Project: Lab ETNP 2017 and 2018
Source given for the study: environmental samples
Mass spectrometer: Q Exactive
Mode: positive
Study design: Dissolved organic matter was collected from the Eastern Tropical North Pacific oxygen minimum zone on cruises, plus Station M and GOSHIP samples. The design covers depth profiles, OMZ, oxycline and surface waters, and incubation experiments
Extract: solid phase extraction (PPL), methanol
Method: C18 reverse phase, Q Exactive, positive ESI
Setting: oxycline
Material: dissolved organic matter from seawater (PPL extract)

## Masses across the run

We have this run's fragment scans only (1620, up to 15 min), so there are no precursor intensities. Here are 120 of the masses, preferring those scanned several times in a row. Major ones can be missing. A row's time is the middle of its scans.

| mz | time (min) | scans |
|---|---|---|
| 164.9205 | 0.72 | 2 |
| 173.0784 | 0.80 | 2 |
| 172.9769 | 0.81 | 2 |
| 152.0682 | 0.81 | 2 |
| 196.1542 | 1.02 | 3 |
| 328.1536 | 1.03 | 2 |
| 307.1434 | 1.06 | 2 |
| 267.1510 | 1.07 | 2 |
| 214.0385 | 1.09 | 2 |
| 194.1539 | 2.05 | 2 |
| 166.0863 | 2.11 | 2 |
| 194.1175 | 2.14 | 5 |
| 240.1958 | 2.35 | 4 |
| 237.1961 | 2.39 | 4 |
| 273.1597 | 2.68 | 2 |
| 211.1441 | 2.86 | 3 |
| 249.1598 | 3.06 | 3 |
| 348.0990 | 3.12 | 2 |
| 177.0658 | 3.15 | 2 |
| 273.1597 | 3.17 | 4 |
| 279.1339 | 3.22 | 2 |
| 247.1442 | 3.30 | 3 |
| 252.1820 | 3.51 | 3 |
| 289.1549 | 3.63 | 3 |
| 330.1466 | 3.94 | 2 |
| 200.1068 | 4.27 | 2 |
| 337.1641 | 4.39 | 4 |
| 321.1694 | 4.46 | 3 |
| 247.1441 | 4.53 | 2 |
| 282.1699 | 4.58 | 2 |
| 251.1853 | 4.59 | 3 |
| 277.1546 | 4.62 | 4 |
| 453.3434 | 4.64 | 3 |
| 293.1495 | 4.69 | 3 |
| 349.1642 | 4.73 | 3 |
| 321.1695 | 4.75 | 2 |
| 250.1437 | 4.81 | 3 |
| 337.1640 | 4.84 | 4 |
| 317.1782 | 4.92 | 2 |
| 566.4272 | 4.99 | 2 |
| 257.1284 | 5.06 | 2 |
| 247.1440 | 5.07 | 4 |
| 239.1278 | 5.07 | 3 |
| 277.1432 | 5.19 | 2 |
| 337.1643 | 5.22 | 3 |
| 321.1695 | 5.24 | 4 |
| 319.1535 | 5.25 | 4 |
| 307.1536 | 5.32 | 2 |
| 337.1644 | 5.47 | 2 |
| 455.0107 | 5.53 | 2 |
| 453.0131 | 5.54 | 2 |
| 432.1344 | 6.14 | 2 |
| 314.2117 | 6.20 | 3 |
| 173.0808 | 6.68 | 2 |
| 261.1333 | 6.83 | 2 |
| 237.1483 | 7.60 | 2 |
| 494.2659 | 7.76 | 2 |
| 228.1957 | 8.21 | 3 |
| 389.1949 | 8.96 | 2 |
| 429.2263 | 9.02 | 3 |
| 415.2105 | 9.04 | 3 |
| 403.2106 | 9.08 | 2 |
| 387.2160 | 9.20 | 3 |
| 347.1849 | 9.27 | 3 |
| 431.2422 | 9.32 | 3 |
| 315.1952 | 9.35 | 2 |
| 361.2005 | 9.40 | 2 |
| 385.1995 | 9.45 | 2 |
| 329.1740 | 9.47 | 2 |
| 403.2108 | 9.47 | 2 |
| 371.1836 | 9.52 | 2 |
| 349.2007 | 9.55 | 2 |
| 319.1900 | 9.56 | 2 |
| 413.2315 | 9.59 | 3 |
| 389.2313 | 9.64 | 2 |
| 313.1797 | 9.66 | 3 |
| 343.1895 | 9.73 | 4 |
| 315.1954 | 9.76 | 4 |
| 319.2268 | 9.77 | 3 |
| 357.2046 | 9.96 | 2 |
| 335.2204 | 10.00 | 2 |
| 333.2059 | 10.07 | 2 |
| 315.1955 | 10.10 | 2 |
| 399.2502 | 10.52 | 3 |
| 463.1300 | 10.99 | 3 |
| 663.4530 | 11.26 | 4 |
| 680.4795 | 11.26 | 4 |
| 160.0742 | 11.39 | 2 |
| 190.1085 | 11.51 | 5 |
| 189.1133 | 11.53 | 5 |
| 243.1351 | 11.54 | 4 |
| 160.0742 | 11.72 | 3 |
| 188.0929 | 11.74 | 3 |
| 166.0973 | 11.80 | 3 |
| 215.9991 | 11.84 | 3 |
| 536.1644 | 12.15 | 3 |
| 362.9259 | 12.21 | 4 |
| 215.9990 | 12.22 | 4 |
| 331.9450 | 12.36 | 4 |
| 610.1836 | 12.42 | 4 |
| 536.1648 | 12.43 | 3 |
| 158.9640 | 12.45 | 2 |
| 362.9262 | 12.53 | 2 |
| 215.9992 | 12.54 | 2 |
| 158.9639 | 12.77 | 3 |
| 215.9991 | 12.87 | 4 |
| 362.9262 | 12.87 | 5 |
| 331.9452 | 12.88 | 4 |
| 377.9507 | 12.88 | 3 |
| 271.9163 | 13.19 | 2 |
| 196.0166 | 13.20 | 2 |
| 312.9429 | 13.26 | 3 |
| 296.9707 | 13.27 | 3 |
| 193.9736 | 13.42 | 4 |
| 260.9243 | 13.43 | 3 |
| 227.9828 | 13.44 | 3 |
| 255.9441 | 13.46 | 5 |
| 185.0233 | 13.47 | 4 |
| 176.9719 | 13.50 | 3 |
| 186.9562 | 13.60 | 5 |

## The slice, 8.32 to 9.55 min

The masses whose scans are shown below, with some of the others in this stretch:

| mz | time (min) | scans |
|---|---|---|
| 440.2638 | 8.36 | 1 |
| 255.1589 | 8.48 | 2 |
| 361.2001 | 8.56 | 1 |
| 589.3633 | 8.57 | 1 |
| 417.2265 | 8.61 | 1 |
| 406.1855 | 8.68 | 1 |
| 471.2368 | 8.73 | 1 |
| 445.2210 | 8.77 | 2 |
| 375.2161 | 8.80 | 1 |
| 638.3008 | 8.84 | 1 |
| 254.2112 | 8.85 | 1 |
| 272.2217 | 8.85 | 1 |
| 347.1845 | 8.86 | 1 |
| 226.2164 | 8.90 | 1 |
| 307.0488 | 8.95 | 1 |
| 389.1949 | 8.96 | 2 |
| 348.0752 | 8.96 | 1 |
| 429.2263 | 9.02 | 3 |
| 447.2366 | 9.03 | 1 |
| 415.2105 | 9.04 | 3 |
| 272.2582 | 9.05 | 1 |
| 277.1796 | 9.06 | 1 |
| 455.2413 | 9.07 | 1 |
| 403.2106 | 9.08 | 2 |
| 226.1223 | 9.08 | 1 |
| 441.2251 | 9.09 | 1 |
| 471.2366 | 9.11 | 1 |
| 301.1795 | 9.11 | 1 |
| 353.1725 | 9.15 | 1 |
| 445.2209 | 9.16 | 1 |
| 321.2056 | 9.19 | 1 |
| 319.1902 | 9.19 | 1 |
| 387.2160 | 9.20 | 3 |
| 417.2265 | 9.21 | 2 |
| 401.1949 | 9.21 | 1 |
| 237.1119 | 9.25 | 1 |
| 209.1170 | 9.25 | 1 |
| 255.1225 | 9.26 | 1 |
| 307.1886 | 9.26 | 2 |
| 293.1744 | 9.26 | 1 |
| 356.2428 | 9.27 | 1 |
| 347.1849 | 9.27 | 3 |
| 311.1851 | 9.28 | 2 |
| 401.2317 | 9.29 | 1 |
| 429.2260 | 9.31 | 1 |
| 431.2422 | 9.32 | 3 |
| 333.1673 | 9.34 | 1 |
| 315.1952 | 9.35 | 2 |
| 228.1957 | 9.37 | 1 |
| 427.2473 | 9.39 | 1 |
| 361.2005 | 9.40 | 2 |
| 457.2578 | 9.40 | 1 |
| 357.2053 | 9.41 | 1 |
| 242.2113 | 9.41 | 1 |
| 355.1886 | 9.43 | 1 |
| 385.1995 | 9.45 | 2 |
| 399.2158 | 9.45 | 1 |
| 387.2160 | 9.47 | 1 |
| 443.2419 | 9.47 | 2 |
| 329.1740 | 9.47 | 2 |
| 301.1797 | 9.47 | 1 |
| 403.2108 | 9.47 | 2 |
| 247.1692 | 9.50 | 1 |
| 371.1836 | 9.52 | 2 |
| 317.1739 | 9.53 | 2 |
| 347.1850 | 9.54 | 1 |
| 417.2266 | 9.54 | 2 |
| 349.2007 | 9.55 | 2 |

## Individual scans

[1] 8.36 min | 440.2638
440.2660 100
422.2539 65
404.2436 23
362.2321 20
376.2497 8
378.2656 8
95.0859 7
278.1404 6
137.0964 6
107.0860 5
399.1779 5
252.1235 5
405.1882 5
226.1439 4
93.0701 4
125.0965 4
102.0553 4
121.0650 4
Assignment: Level 4: C23H37NO7 | [M+H]+.
Assigned peaks: 440.2660 = C23H38NO7+ (precursor); 422.2539 = C23H36NO6+ (loss of H2O); 404.2436 = C23H34NO5+ (loss of 2 H2O); 362.2321 = C21H32NO4+ (loss of C2H6O3); 252.1235 = C13H18NO4+; 226.1439 = C12H20NO3+; 137.0964 = C9H13O+; 125.0965 = C8H13O+; 121.0650 = C8H9O+; 107.0860 = C8H11+; 102.0553 = C4H8NO2+; 95.0859 = C7H11+; 93.0701 = C7H9+

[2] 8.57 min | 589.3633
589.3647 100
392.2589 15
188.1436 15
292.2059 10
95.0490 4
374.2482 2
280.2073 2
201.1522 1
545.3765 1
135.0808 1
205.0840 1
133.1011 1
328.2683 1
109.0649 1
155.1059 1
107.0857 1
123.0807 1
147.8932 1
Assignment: Low-mass fragments fit 135.0808 C9H11O+, 133.1011 C10H13+, 123.0807 C8H11O+, 109.0649 C7H9O+, 107.0857 C8H11+, 95.0490 C6H7O+.

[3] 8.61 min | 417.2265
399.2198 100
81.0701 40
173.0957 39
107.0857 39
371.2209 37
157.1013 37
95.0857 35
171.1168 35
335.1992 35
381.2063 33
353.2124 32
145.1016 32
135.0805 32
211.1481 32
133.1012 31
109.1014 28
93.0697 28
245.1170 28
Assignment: Mass differences fit 2 H2O to 381.2063, CH2O2 to 371.2209. Low-mass fragments fit 171.1168 C13H15+, 157.1013 C12H13+, 145.1016 C11H13+, 135.0805 C9H11O+, 133.1012 C10H13+, 109.1014 C8H13+, 107.0857 C8H11+, 95.0857 C7H11+, 93.0697 C7H9+, 81.0701 C6H9+.

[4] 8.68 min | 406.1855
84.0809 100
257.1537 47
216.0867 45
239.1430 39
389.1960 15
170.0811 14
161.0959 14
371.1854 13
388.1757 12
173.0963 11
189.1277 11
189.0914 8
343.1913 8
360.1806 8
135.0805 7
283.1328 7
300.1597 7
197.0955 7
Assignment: Likely formula C21H27NO7 ([M+H]+, ion C21H28NO7+). Estimated probability 0.85.
Assigned peaks: 388.1757 = C21H26NO6+ (loss of H2O); 360.1806 = C20H26NO5+ (loss of CH2O2); 300.1597 = C18H22NO3+; 283.1328 = C18H19O3+; 257.1537 = C17H21O2+; 239.1430 = C17H19O+; 216.0867 = C9H14NO5+; 197.0955 = C14H13O+; 189.1277 = C13H17O+; 189.0914 = C12H13O2+; 173.0963 = C12H13O+; 170.0811 = C8H12NO3+; 161.0959 = C11H13O+; 135.0805 = C9H11O+; 84.0809 = C5H10N+

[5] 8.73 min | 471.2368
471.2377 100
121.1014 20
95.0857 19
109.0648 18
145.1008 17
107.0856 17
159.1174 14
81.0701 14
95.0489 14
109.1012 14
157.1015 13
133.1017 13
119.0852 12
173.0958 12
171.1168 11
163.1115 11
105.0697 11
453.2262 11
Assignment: Ion formula probably C27H35O7+. Estimated probability 0.82.
Assigned peaks: 471.2377 = C27H35O7+ (precursor); 453.2262 = C27H33O6+ (loss of H2O); 173.0958 = C12H13O+; 171.1168 = C13H15+; 163.1115 = C11H15O+; 159.1174 = C12H15+; 157.1015 = C12H13+; 145.1008 = C11H13+; 133.1017 = C10H13+; 121.1014 = C9H13+; 119.0852 = C9H11+; 109.1012 = C8H13+; 109.0648 = C7H9O+; 107.0856 = C8H11+; 105.0697 = C8H9+; 95.0857 = C7H11+; 95.0489 = C6H7O+; 81.0701 = C6H9+

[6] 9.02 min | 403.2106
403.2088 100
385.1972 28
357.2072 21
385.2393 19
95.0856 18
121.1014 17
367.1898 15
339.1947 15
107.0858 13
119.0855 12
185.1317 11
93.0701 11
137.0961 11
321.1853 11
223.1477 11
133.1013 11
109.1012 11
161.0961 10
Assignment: Mass differences fit 2 H2O to 367.1898, CH2O2 + H2O to 339.1947, C6H12O6 to 223.1477. Low-mass fragments fit 137.0961 C9H13O+, 133.1013 C10H13+, 121.1014 C9H13+, 119.0855 C9H11+, 109.1012 C8H13+, 107.0858 C8H11+, 95.0856 C7H11+, 93.0701 C7H9+.

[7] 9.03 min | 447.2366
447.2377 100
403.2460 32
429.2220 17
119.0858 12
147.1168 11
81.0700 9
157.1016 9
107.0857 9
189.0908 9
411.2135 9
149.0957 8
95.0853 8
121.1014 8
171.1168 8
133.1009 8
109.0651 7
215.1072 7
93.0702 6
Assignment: Ion formula probably C25H35O7+. Estimated probability 0.85.
Assigned peaks: 447.2377 = C25H35O7+ (precursor); 215.1072 = C14H15O2+; 189.0908 = C12H13O2+; 171.1168 = C13H15+; 157.1016 = C12H13+; 149.0957 = C10H13O+; 147.1168 = C11H15+; 133.1009 = C10H13+; 121.1014 = C9H13+; 119.0858 = C9H11+; 109.0651 = C7H9O+; 107.0857 = C8H11+; 95.0853 = C7H11+; 93.0702 = C7H9+; 81.0700 = C6H9+

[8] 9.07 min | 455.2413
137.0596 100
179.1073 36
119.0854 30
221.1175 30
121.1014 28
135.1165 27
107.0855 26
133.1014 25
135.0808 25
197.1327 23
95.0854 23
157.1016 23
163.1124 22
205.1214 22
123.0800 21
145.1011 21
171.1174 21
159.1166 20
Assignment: Low-mass fragments fit 171.1174 C13H15+, 159.1166 C12H15+, 157.1016 C12H13+, 145.1011 C11H13+, 135.1165 C10H15+, 135.0808 C9H11O+, 133.1014 C10H13+, 121.1014 C9H13+, 119.0854 C9H11+, 107.0855 C8H11+, 95.0854 C7H11+. Ranked ion formulas (unconfirmed): C27H35O6+ 0.17.

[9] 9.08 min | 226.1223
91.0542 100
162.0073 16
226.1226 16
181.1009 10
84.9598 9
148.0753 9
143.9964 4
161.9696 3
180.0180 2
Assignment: Ion formula probably C15H16NO+. Estimated probability 0.82.
Assigned peaks: 226.1226 = C15H16NO+ (precursor); 181.1009 = C14H13+ (loss of CH3NO); 148.0753 = C9H10NO+ (loss of C6H6); 91.0542 = C7H7+

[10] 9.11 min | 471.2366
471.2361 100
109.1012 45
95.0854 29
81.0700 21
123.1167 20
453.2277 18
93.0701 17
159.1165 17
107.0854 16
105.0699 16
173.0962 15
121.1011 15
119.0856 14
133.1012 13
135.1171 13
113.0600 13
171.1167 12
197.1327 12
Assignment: Ion formula probably C27H35O7+. Estimated probability 0.60.
Assigned peaks: 471.2361 = C27H35O7+ (precursor); 453.2277 = C27H33O6+ (loss of H2O); 197.1327 = C15H17+; 173.0962 = C12H13O+; 171.1167 = C13H15+; 159.1165 = C12H15+; 135.1171 = C10H15+; 133.1012 = C10H13+; 123.1167 = C9H15+; 121.1011 = C9H13+; 119.0856 = C9H11+; 113.0600 = C6H9O2+; 109.1012 = C8H13+; 107.0854 = C8H11+; 105.0699 = C8H9+; 95.0854 = C7H11+; 93.0701 = C7H9+; 81.0700 = C6H9+

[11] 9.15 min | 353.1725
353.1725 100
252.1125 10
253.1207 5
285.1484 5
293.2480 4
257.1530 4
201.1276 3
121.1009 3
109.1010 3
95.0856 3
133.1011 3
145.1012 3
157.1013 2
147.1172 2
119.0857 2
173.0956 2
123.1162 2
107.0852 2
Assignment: Ion formula probably C20H26NaO4+. Estimated probability 0.84.
Assigned peaks: 353.1725 = C20H26NaO4+ (precursor); 285.1484 = C18H21O3+ (loss of C2H5NaO); 257.1530 = C17H21O2+ (loss of C3H5NaO2); 253.1207 = C15H18NaO2+; 252.1125 = C15H17NaO2+•; 201.1276 = C14H17O+; 173.0956 = C12H13O+; 157.1013 = C12H13+; 147.1172 = C11H15+; 145.1012 = C11H13+; 133.1011 = C10H13+; 123.1162 = C9H15+; 121.1009 = C9H13+; 119.0857 = C9H11+; 109.1010 = C8H13+; 107.0852 = C8H11+; 95.0856 = C7H11+

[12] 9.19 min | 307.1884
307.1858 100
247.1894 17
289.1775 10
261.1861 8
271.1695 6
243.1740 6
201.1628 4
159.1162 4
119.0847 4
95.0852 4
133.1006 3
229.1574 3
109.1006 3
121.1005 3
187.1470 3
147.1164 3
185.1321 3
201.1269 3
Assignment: Mass differences fit H2O to 289.1775. Low-mass fragments fit 147.1164 C11H15+, 133.1006 C10H13+, 109.1006 C8H13+, 95.0852 C7H11+.

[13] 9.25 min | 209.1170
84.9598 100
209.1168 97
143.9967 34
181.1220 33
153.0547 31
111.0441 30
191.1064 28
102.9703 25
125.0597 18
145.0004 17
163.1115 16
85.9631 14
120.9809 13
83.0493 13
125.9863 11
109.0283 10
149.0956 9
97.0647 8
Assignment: The ion is C12H17O3+.

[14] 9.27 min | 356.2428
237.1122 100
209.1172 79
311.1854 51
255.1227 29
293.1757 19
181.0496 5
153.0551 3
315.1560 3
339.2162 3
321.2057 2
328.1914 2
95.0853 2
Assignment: Likely formula C19H30O5 ([M+NH4]+, ion C19H34NO5+). Estimated probability 0.87.
Assigned peaks: 311.1854 = C17H27O5+ (loss of C2H7N); 293.1757 = C17H25O4+; 255.1227 = C13H19O5+; 209.1172 = C12H17O3+; 181.0496 = C9H9O4+

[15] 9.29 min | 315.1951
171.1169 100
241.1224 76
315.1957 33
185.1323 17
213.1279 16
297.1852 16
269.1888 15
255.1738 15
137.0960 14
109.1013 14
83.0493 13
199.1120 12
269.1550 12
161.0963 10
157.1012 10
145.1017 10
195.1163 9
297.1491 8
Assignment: The ion is C20H27O3+. Estimated probability 1.00.
Assigned peaks: 315.1957 = C20H27O3+ (precursor); 297.1852 = C20H25O2+ (loss of H2O); 255.1738 = C18H23O+ (loss of C2H4O2); 241.1224 = C16H17O2+ (loss of C4H10O); 213.1279 = C15H17O+; 199.1120 = C14H15O+; 195.1163 = C15H15+; 185.1323 = C14H17+; 171.1169 = C13H15+; 161.0963 = C11H13O+; 157.1012 = C12H13+; 145.1017 = C11H13+; 137.0960 = C9H13O+; 109.1013 = C8H13+; 83.0493 = C5H7O+

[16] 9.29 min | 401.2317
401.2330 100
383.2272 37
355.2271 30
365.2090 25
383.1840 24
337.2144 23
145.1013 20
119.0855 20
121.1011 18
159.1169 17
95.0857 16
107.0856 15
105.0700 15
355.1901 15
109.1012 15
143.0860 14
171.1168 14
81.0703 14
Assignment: The ion is C24H33O5+. Estimated probability 1.00.
Assigned peaks: 401.2330 = C24H33O5+ (precursor); 355.2271 = C23H31O3+ (loss of CH2O2); 355.1901 = C22H27O4+ (loss of C2H6O); 171.1168 = C13H15+; 159.1169 = C12H15+; 145.1013 = C11H13+; 143.0860 = C11H11+; 121.1011 = C9H13+; 119.0855 = C9H11+; 109.1012 = C8H13+; 107.0856 = C8H11+; 105.0700 = C8H9+; 95.0857 = C7H11+; 81.0703 = C6H9+

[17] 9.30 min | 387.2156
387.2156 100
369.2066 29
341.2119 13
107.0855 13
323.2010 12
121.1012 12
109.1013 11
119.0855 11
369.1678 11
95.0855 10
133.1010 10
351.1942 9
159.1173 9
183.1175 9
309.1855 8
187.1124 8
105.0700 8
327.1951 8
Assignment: The ion is C23H31O5+. Estimated probability 0.95.
Assigned peaks: 387.2156 = C23H31O5+ (precursor); 369.2066 = C23H29O4+ (loss of H2O); 351.1942 = C23H27O3+ (loss of 2 H2O); 341.2119 = C22H29O3+ (loss of CH2O2); 327.1951 = C21H27O3+ (loss of C2H4O2); 323.2010 = C22H27O2+ (loss of CH2O2 + H2O); 309.1855 = C21H25O2+ (loss of C2H6O3); 187.1124 = C13H15O+; 183.1175 = C14H15+; 159.1173 = C12H15+; 133.1010 = C10H13+; 121.1012 = C9H13+; 119.0855 = C9H11+; 109.1013 = C8H13+; 107.0855 = C8H11+; 105.0700 = C8H9+; 95.0855 = C7H11+

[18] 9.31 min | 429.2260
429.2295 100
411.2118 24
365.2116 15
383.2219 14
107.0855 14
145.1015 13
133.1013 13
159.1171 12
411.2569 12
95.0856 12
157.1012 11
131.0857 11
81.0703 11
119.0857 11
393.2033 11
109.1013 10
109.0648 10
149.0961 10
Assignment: Ion formula probably C25H33O6+. This scan alone may not settle the call. Estimated probability 0.78.
Assigned peaks: 429.2295 = C25H33O6+ (precursor); 383.2219 = C24H31O4+ (loss of CH2O2); 365.2116 = C24H29O3+ (loss of CH2O2 + H2O); 159.1171 = C12H15+; 157.1012 = C12H13+; 149.0961 = C10H13O+; 145.1015 = C11H13+; 133.1013 = C10H13+; 131.0857 = C10H11+; 119.0857 = C9H11+; 109.1013 = C8H13+; 109.0648 = C7H9O+; 107.0855 = C8H11+; 95.0856 = C7H11+; 81.0703 = C6H9+

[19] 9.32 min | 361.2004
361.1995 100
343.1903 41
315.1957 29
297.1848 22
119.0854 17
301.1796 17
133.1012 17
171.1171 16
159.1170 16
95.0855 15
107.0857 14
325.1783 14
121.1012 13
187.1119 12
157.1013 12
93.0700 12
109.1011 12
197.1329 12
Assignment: The ion is C21H29O5+. Estimated probability 1.00.
Assigned peaks: 361.1995 = C21H29O5+ (precursor); 343.1903 = C21H27O4+ (loss of H2O); 315.1957 = C20H27O3+ (loss of CH2O2); 301.1796 = C19H25O3+ (loss of C2H4O2); 297.1848 = C20H25O2+ (loss of CH2O2 + H2O); 197.1329 = C15H17+; 187.1119 = C13H15O+; 171.1171 = C13H15+; 159.1170 = C12H15+; 157.1013 = C12H13+; 133.1012 = C10H13+; 121.1012 = C9H13+; 119.0854 = C9H11+; 109.1011 = C8H13+; 107.0857 = C8H11+; 95.0855 = C7H11+; 93.0700 = C7H9+

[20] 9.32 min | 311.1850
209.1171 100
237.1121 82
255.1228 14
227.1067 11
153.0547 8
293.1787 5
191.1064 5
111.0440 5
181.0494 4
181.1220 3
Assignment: Ion formula probably C17H27O5+. Estimated probability 0.83.
Assigned peaks: 255.1228 = C13H19O5+ (loss of C4H8); 237.1121 = C13H17O4+ (loss of C4H10O); 227.1067 = C15H15O2+; 209.1171 = C12H17O3+; 191.1064 = C12H15O2+; 181.0494 = C9H9O4+; 153.0547 = C8H9O3+; 111.0440 = C6H7O2+

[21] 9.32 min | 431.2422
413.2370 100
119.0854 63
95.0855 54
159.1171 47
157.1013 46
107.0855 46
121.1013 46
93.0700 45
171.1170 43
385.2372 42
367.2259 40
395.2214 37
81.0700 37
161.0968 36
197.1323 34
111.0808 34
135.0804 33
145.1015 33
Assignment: Likely formula C25H34O6 ([M+H]+, ion C25H35O6+). Estimated probability 0.77.
Assigned peaks: 395.2214 = C25H31O4+ (loss of 2 H2O); 385.2372 = C24H33O4+ (loss of CH2O2); 367.2259 = C24H31O3+ (loss of CH2O2 + H2O); 197.1323 = C15H17+; 171.1170 = C13H15+; 161.0968 = C11H13O+; 159.1171 = C12H15+; 157.1013 = C12H13+; 145.1015 = C11H13+; 135.0804 = C9H11O+; 121.1013 = C9H13+; 119.0854 = C9H11+; 111.0808 = C7H11O+; 107.0855 = C8H11+; 95.0855 = C7H11+; 93.0700 = C7H9+; 81.0700 = C6H9+

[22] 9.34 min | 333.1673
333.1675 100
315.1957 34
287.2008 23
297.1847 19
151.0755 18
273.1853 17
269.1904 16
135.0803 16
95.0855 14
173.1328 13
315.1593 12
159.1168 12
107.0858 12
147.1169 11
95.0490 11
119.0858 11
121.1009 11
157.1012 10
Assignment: Low-mass fragments fit 173.1328 C13H17+, 159.1168 C12H15+, 157.1012 C12H13+, 151.0755 C9H11O2+, 147.1169 C11H15+, 135.0803 C9H11O+, 121.1009 C9H13+, 119.0858 C9H11+, 107.0858 C8H11+, 95.0855 C7H11+, 95.0490 C6H7O+.

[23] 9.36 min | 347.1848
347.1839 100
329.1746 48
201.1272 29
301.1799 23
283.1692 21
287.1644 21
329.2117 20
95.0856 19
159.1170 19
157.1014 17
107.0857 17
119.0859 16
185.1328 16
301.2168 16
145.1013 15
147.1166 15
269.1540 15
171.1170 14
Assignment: The ion is C20H27O5+. Estimated probability 1.00.
Assigned peaks: 347.1839 = C20H27O5+ (precursor); 329.1746 = C20H25O4+ (loss of H2O); 301.1799 = C19H25O3+ (loss of CH2O2); 287.1644 = C18H23O3+ (loss of C2H4O2); 283.1692 = C19H23O2+ (loss of CH2O2 + H2O); 269.1540 = C18H21O2+ (loss of C2H6O3); 201.1272 = C14H17O+; 185.1328 = C14H17+; 171.1170 = C13H15+; 159.1170 = C12H15+; 157.1014 = C12H13+; 147.1166 = C11H15+; 145.1013 = C11H13+; 119.0859 = C9H11+; 107.0857 = C8H11+; 95.0856 = C7H11+

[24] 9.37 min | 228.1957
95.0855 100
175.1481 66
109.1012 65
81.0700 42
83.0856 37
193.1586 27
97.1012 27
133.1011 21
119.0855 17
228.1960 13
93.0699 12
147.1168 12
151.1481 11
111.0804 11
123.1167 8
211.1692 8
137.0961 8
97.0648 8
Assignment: The ion is C13H26NO2+. Estimated probability 1.00. Likely class: Fatty Acyls.
Assigned peaks: 228.1960 = C13H26NO2+ (precursor); 211.1692 = C13H23O2+ (loss of NH3); 193.1586 = C13H21O+ (loss of H2O + NH3); 175.1481 = C13H19+ (loss of 2 H2O + NH3); 151.1481 = C11H19+ (loss of C2H7NO2); 147.1168 = C11H15+; 133.1011 = C10H13+; 123.1167 = C9H15+; 119.0855 = C9H11+; 111.0804 = C7H11O+; 109.1012 = C8H13+; 97.1012 = C7H13+; 97.0648 = C6H9O+; 95.0855 = C7H11+; 93.0699 = C7H9+; 83.0856 = C6H11+; 81.0700 = C6H9+

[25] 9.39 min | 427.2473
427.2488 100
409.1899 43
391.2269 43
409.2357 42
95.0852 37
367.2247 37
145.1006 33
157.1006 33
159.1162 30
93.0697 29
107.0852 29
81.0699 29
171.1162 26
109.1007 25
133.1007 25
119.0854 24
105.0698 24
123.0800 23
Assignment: Ion formula probably C26H35O5+. Estimated probability 0.56.
Assigned peaks: 427.2488 = C26H35O5+ (precursor); 409.2357 = C26H33O4+ (loss of H2O); 391.2269 = C26H31O3+ (loss of 2 H2O); 171.1162 = C13H15+; 159.1162 = C12H15+; 157.1006 = C12H13+; 145.1006 = C11H13+; 133.1007 = C10H13+; 123.0800 = C8H11O+; 119.0854 = C9H11+; 109.1007 = C8H13+; 107.0852 = C8H11+; 105.0698 = C8H9+; 95.0852 = C7H11+; 93.0697 = C7H9+; 81.0699 = C6H9+

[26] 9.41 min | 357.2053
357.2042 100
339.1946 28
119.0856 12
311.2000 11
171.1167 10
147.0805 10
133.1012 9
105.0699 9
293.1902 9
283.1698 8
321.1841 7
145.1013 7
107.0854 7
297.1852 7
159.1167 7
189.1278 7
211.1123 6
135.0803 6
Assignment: The ion is C22H29O4+. Estimated probability 1.00.
Assigned peaks: 357.2042 = C22H29O4+ (precursor); 339.1946 = C22H27O3+ (loss of H2O); 321.1841 = C22H25O2+ (loss of 2 H2O); 311.2000 = C21H27O2+ (loss of CH2O2); 297.1852 = C20H25O2+ (loss of C2H4O2); 293.1902 = C21H25O+ (loss of CH2O2 + H2O); 283.1698 = C19H23O2+ (loss of C3H6O2); 211.1123 = C15H15O+; 189.1278 = C13H17O+; 171.1167 = C13H15+; 159.1167 = C12H15+; 147.0805 = C10H11O+; 145.1013 = C11H13+; 135.0803 = C9H11O+; 133.1012 = C10H13+; 119.0856 = C9H11+; 107.0854 = C8H11+; 105.0699 = C8H9+

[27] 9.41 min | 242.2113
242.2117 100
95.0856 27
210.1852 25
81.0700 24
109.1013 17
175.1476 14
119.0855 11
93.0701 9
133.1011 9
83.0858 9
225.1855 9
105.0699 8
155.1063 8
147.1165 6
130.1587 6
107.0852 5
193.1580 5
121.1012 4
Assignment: The ion is C14H28NO2+. Estimated probability 1.00.
Assigned peaks: 242.2117 = C14H28NO2+ (precursor); 225.1855 = C14H25O2+ (loss of NH3); 210.1852 = C13H24NO+ (loss of CH4O); 193.1580 = C13H21O+; 175.1476 = C13H19+; 155.1063 = C9H15O2+ (loss of C5H13N); 147.1165 = C11H15+; 133.1011 = C10H13+; 130.1587 = C8H20N+; 121.1012 = C9H13+; 119.0855 = C9H11+; 109.1013 = C8H13+; 107.0852 = C8H11+; 105.0699 = C8H9+; 95.0856 = C7H11+; 93.0701 = C7H9+; 83.0858 = C6H11+; 81.0700 = C6H9+

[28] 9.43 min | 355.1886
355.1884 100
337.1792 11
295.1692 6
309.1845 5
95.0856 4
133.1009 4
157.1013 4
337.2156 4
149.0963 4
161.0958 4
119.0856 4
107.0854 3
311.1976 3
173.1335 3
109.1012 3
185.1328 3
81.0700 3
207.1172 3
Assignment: The ion is C20H28NaO4+. Another ion of the same compound would help confirm this. Estimated probability 0.95.
Assigned peaks: 355.1884 = C20H28NaO4+ (precursor); 311.1976 = C19H28NaO2+ (loss of CO2); 295.1692 = C20H23O2+; 185.1328 = C14H17+; 173.1335 = C13H17+; 161.0958 = C11H13O+; 157.1013 = C12H13+; 149.0963 = C10H13O+; 133.1009 = C10H13+; 119.0856 = C9H11+; 109.1012 = C8H13+; 107.0854 = C8H11+; 95.0856 = C7H11+; 81.0700 = C6H9+

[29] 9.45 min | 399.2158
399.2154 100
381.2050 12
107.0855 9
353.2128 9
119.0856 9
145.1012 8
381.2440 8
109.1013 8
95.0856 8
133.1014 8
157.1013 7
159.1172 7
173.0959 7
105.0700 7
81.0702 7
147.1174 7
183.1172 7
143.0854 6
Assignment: Ion formula probably C24H31O5+. Estimated probability 0.79.
Assigned peaks: 399.2154 = C24H31O5+ (precursor); 381.2050 = C24H29O4+ (loss of H2O); 183.1172 = C14H15+; 173.0959 = C12H13O+; 159.1172 = C12H15+; 157.1013 = C12H13+; 147.1174 = C11H15+; 145.1012 = C11H13+; 143.0854 = C11H11+; 133.1014 = C10H13+; 119.0856 = C9H11+; 109.1013 = C8H13+; 107.0855 = C8H11+; 105.0700 = C8H9+; 95.0856 = C7H11+; 81.0702 = C6H9+

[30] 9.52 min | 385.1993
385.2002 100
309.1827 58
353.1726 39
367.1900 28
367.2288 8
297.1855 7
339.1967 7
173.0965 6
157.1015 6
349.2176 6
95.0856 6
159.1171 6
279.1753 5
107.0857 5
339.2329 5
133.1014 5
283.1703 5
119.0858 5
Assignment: Ion formula probably C23H29O5+. May be an in-source fragment.

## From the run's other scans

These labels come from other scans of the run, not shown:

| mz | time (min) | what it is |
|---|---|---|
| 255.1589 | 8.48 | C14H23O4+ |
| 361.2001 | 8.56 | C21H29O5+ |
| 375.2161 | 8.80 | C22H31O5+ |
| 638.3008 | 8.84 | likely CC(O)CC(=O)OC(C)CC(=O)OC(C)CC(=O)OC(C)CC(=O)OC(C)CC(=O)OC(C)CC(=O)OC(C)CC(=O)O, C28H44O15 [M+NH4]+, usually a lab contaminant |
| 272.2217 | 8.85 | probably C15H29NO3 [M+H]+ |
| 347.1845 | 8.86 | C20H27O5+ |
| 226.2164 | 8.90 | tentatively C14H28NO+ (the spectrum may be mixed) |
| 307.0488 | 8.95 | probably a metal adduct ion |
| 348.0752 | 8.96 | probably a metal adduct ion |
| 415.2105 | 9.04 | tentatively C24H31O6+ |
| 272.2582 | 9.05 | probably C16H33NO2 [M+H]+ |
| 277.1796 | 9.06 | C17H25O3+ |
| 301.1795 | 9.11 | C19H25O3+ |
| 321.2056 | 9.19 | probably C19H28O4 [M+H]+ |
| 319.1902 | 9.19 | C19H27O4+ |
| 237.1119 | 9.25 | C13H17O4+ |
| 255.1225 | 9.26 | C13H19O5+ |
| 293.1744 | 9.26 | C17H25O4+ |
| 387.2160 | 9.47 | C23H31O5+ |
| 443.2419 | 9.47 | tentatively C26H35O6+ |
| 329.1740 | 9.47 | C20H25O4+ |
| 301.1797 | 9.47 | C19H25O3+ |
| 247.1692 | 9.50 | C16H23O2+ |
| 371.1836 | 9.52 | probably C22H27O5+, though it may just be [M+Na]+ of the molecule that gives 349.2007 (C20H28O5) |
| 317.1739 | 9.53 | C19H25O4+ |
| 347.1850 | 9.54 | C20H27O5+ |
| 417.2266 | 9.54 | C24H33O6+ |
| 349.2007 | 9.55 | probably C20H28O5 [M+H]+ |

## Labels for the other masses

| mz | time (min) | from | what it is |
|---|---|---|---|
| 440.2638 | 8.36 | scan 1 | probably C23H37NO7 [M+H]+ |
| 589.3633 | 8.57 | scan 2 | not assigned |
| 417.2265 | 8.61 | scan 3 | not assigned |
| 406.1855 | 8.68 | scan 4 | probably C21H27NO7 [M+H]+ |
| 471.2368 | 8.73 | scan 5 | tentatively C27H35O7+ |
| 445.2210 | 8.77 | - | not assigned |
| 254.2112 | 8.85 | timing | probably [M+H-H2O]+ of the molecule that gives 272.2217 (C15H29NO3) |
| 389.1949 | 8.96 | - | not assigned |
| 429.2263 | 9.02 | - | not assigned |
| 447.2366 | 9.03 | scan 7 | tentatively C25H35O7+ |
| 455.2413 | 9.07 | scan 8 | not assigned |
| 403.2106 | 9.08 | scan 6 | not assigned |
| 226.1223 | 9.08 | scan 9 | tentatively C15H16NO+ |
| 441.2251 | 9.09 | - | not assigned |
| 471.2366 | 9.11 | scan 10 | tentatively C27H35O7+ |
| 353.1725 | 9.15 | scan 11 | tentatively C20H26NaO4+ |
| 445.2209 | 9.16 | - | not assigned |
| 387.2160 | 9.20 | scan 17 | C23H31O5+ |
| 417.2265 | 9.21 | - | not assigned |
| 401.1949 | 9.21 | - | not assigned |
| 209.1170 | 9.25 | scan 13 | probably C12H17O3+ |
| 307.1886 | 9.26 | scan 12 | not assigned |
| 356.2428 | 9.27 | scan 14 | probably C19H30O5 [M+NH4]+ |
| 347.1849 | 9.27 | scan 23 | C20H27O5+ |
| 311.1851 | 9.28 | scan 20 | tentatively C17H27O5+ |
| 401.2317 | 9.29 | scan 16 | C24H33O5+ |
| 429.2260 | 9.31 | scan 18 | tentatively C25H33O6+ |
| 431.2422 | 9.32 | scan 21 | probably C25H34O6 [M+H]+ |
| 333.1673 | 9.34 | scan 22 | not assigned |
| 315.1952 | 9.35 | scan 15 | C20H27O3+ |
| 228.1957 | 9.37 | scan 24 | C13H26NO2+ |
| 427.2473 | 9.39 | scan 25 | tentatively C26H35O5+ |
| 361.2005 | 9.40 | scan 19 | C21H29O5+ |
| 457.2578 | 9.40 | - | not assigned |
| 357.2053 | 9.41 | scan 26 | C22H29O4+ |
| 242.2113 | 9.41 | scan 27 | C14H28NO2+ |
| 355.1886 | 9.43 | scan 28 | probably C20H28NaO4+ |
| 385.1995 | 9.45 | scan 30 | tentatively C23H29O5+ |
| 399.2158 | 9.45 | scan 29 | tentatively C24H31O5+ |
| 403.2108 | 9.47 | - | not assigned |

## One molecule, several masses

- At 8.85 min, 2 masses probably come from one molecule, C15H29NO3: 272.2217 [M+H]+ and 254.2112 [M+H-H2O]+.